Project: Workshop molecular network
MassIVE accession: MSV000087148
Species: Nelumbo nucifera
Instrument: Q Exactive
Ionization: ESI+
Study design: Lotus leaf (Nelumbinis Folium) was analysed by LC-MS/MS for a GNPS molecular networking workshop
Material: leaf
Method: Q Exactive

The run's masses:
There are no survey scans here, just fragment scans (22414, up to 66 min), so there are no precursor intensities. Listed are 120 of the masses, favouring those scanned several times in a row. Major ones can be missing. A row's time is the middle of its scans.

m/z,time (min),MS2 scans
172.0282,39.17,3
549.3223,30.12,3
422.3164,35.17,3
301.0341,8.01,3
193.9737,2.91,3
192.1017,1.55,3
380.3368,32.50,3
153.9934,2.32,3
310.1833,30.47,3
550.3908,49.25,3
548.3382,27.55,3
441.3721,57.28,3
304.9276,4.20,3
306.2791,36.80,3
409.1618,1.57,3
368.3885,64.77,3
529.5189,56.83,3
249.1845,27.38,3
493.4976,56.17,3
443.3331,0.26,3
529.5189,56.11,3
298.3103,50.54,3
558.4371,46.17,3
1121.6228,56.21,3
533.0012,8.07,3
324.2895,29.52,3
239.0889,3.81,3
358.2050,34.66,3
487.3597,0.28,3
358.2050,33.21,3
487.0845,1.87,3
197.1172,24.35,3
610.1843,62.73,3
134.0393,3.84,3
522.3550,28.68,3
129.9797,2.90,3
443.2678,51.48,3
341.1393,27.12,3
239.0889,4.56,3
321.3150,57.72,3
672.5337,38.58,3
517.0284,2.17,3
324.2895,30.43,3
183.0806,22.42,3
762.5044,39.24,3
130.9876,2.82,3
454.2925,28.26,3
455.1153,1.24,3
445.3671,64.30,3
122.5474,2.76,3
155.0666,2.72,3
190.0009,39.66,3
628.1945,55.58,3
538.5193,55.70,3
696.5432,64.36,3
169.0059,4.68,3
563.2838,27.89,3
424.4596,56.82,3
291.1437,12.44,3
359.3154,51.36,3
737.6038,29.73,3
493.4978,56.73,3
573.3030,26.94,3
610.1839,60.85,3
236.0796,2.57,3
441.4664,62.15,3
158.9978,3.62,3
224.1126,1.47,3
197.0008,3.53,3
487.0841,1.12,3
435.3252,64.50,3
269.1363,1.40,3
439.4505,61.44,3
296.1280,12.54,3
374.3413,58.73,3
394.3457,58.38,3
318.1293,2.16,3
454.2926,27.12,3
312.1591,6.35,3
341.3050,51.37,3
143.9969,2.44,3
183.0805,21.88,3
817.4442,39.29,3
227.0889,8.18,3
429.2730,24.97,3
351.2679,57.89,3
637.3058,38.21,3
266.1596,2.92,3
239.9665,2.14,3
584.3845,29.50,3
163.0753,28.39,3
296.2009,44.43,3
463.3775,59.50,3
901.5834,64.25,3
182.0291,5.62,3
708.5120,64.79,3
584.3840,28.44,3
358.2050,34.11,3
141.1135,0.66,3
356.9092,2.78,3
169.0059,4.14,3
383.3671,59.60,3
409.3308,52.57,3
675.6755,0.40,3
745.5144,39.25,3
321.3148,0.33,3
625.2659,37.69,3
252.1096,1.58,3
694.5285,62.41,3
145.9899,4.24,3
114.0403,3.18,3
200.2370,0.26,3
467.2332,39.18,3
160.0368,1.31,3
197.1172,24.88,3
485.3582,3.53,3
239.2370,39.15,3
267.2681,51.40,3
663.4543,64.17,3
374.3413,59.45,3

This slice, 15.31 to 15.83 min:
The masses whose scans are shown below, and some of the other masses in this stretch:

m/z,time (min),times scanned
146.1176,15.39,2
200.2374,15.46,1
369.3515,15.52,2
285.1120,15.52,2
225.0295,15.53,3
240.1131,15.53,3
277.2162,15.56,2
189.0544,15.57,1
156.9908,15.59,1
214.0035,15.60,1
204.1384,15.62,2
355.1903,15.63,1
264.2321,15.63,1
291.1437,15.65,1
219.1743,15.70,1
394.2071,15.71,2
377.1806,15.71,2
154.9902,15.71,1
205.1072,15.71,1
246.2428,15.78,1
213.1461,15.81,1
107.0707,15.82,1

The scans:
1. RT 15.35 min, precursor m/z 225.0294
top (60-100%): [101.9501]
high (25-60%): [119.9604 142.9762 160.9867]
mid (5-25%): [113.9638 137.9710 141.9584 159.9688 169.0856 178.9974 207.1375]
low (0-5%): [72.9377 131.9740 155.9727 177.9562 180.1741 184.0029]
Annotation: Reads as inorganic or metal-containing ion. Confidence 0.80.

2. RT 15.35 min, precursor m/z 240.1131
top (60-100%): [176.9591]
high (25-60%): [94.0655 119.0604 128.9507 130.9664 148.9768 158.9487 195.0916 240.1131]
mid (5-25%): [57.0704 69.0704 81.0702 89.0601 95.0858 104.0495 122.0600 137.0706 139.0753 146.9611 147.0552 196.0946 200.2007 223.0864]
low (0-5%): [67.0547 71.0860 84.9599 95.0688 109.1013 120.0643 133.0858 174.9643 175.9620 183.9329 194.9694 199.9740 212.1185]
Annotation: Ion formula probably C14H14N3O+. A better scan would help confirm this. Much of the strong signal is not assigned to this ion.

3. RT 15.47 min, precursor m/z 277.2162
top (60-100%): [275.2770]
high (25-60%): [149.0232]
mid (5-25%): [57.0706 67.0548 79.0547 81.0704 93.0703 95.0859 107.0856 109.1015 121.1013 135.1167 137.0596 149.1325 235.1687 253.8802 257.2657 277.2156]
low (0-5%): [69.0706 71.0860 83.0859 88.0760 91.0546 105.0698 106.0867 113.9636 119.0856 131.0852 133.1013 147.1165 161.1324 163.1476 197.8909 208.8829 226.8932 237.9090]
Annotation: Composition C18H29O2+; not identified further. Much of the strong signal is not assigned to this ion.

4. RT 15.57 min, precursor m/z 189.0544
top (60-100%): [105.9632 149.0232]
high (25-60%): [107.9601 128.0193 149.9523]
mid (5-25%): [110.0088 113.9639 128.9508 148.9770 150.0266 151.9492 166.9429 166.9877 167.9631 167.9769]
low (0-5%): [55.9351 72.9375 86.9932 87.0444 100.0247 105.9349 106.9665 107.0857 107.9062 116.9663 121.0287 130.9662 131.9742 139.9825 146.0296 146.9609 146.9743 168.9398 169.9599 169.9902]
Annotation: C11H9O3+; most likely C11H8O3 as [M+H]+. No structure assigned. Much of the strong signal is not assigned to this ion.

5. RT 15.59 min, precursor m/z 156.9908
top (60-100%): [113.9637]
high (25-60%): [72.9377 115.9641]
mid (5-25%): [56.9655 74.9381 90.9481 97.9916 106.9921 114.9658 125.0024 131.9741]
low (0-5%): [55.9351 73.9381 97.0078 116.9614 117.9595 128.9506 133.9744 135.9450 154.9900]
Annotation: Reads as inorganic or metal-containing ion. Confidence 0.80.

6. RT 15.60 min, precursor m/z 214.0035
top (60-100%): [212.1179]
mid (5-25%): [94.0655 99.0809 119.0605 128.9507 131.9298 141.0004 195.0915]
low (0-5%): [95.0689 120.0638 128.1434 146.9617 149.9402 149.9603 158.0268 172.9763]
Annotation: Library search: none. Formula: undetermined.

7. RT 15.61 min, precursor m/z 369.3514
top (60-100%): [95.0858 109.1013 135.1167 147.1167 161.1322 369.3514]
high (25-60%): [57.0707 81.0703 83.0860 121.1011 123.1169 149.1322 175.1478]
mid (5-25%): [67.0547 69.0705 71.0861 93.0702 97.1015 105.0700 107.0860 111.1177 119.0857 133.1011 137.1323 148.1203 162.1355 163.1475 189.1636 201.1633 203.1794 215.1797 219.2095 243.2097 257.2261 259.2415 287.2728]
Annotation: Composition C27H45+; not identified further. Confidence 1.00. Likely class: Steroids and steroid derivatives.
Chance of each structure: Cholestan-3-One, CC(C)CCCC(C)C1CCC2C3CCC4CC(=O)CCC4(C)C3CCC12C as [M+H-H2O]+ (18%) | 5-beta-cholestan-3-beta,6-beta-diol, CC(C)CCCC(C)C1CCC2C3CC(O)C4CC(O)CCC4(C)C3CCC12C as [M+H-2H2O]+ (7%) | 5beta-cholestane-3alpha,7alpha-diol, CC(C)CCCC(C)C1CCC2C3C(O)CC4CC(O)CCC4(C)C3CCC12C as [M+H-2H2O]+ (6%) | 5alpha-Hydroxycholesterol, CC(C)CCCC(C)C1CCC2C3CCC4(O)CC(O)CCC4(C)C3CCC12C as [M+H-2H2O]+ (6%) | CC(C)CCCC(C)C1CCC2C3CCC4CC(O)CC(O)C4(C)C3CCC12C as [M+H-2H2O]+ (5%) | something else (58%)

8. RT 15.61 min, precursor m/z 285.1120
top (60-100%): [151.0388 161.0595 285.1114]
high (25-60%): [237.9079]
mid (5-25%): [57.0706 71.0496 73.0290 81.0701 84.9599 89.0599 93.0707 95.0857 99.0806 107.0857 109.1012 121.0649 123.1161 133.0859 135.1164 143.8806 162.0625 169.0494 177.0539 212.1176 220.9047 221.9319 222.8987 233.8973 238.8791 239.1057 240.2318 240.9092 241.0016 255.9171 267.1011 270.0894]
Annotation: C17H17O4+; most likely C17H16O4 as [M+H]+. No structure assigned. Confidence 0.96.
Chance of each structure for C17H16O4 [M+H]+: Isoliquiritigenin 4,4'-dimethyl ether, COc1ccc(C=CC(=O)c2ccc(OC)cc2O)cc1 (6%) | COc1ccc(C2CC(=O)c3ccc(OC)cc3O2)cc1 (4%) | something else (90%)

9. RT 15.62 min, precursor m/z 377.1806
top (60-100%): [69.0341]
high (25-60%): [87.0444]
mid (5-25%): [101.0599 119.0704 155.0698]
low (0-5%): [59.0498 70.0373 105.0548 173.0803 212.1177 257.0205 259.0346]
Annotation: C17H29O9+; most likely C17H28O9 as [M+H]+. No structure assigned. Confidence 0.96.
Chance of each structure for C17H28O9 [M+H]+: COC(=O)CC(C)OC(=O)CC(C)OC(=O)CC(C)OC(=O)CC(C)O (in silico) (15%) | COC(C)CC(=O)OC(C)CC(=O)OC(C)CC(=O)OC(C)CC(=O)O (in silico) (3%) | something else (82%)

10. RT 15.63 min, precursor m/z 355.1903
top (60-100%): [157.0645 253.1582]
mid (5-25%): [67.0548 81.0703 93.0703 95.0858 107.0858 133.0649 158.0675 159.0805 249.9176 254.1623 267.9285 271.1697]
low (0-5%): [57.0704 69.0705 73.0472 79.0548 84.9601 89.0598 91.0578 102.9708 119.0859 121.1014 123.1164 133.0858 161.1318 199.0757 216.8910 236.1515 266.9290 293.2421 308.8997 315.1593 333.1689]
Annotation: C22H27O4+; most likely C22H26O4 as [M+H]+. No structure assigned. Confidence 0.96. Likely class: Steroids and steroid derivatives.
Chance of each structure for C22H26O4 [M+H]+: CC(=O)Oc1ccc2c(c1)CCC1C2=CCC2(C)C(OC(C)=O)CCC12 (36%) | something else (64%)

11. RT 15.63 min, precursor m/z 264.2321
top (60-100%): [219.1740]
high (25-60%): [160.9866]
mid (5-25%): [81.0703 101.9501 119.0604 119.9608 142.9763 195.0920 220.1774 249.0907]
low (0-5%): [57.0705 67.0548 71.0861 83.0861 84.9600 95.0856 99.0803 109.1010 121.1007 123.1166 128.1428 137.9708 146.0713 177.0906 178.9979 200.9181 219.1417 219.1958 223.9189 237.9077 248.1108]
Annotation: Composition C17H30NO+; not identified further. Confidence 0.92. Likely class: Benzene and substituted derivatives.

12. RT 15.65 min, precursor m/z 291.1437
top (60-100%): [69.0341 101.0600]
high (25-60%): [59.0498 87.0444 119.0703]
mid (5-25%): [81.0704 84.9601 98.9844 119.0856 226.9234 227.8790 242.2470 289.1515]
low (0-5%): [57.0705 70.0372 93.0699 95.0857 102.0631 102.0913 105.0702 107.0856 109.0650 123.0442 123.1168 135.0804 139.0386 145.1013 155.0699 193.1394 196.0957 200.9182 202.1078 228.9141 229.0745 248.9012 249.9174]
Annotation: C13H23O7+; most likely C13H22O7 as [M+H]+. No structure assigned. Confidence 0.94. Likely class: Carboxylic acids and derivatives.
Chance of each structure for C13H22O7 [M+H]+: COC(=O)CC(C)OC(=O)CC(C)OC(=O)CC(C)O (31%) | 3-[3-(4-hydroxybutanoyloxy)pentanoyloxy]butanoic acid, CCC(CC(=O)OC(C)CC(=O)O)OC(=O)CCCO (4%) | something else (65%)

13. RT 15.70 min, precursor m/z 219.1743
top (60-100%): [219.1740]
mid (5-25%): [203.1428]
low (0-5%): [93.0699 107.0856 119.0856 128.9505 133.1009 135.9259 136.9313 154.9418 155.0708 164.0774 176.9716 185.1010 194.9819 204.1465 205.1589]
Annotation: Composition C15H23O+; not identified further. Confidence 1.00.
Chance of each structure for C15H24O2 [M+H-H2O]+: 3,5-Di-tert-butyl-4-hydroxybenzyl alcohol, CC(C)(C)c1cc(CO)cc(C(C)(C)C)c1O (29%) | 2,6-di-tert-butyl-4-methoxyphenol, COc1cc(C(C)(C)C)c(O)c(C(C)(C)C)c1 (5%) | something else (66%)

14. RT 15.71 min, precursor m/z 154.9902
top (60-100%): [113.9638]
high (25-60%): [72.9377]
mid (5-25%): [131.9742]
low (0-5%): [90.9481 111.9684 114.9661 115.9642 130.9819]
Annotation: Reads as inorganic or metal-containing ion. Confidence 0.80.

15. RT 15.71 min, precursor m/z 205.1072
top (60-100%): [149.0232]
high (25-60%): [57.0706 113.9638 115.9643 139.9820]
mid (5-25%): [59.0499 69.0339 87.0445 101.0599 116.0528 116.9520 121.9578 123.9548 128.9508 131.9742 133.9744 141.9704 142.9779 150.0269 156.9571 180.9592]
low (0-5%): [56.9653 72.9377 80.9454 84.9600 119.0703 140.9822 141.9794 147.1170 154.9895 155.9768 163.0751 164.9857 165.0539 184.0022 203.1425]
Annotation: C9H17O5+; most likely C9H16O5 as [M+H]+. No structure assigned. Much of the strong signal is not assigned to this ion.

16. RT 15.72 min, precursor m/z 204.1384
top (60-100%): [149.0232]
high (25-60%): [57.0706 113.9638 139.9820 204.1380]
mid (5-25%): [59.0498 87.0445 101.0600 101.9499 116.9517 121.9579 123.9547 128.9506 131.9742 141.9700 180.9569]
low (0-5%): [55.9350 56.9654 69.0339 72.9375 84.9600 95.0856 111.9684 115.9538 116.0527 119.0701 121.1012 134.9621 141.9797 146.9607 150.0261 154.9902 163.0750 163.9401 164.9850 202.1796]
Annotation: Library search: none. Formula: undetermined.

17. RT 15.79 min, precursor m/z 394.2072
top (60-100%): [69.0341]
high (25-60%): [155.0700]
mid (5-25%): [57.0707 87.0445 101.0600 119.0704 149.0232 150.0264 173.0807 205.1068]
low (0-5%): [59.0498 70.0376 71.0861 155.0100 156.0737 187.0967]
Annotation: Comes out with scan 9, and the two masses fit one molecule, C17H28O9, as [M+H]+ there and [M+NH4]+ here. The ion is then C17H32NO9+.
Chance of each structure for C17H28O9 [M+NH4]+: COC(=O)CC(C)OC(=O)CC(C)OC(=O)CC(C)OC(=O)CC(C)O (in silico) (18%) | something else (82%)

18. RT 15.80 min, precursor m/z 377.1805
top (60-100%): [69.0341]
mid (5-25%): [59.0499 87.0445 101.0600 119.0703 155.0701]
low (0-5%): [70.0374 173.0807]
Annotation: C17H29O9+; most likely C17H28O9 as [M+H]+. No structure assigned. Confidence 0.97.
Chance of each structure for C17H28O9 [M+H]+: COC(=O)CC(C)OC(=O)CC(C)OC(=O)CC(C)OC(=O)CC(C)O (in silico) (15%) | COC(C)CC(=O)OC(C)CC(=O)OC(C)CC(=O)OC(C)CC(=O)O (in silico) (3%) | something else (82%)

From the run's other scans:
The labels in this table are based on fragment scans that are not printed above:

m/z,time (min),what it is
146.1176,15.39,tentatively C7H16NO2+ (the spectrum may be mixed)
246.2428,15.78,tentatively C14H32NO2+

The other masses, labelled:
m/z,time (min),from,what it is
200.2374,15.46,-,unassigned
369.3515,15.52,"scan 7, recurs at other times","C27H45+ (perhaps background, or a peak's tail)"
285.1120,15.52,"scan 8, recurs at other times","probably C17H16O4 [M+H]+ (perhaps background, or a peak's tail)"
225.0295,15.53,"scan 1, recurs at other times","probably an inorganic or metal-containing ion (perhaps background, or a peak's tail)"
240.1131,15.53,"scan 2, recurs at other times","tentatively C14H14N3O+ (the spectrum may be mixed) (perhaps background, or a peak's tail)"
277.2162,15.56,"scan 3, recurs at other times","probably C18H29O2+ (the spectrum may be mixed) (perhaps background, or a peak's tail)"
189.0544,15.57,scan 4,probably C11H8O3 [M+H]+ (the spectrum may be mixed)
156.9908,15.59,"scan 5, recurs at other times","probably an inorganic or metal-containing ion (perhaps background, or a peak's tail)"
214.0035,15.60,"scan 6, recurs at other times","unassigned (perhaps background, or a peak's tail)"
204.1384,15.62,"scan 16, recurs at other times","unassigned (perhaps background, or a peak's tail)"
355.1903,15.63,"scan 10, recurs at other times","probably C22H26O4 [M+H]+ (perhaps background, or a peak's tail)"
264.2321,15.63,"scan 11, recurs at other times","C17H30NO+ (perhaps background, or a peak's tail)"
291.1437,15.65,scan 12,probably C13H22O7 [M+H]+
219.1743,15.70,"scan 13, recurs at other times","C15H23O+ (perhaps background, or a peak's tail)"
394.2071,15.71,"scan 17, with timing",probably [M+NH4]+ of the molecule that gives 377.1806 (C17H28O9)
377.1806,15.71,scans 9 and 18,probably C17H28O9 [M+H]+
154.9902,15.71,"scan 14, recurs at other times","probably an inorganic or metal-containing ion (perhaps background, or a peak's tail)"
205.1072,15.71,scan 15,probably C9H16O5 [M+H]+ (the spectrum may be mixed)
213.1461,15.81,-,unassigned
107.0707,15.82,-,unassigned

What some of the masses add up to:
- At 15.71 min, 2 masses probably come from one molecule, C17H28O9: 377.1806 [M+H]+ and 394.2071 [M+NH4]+.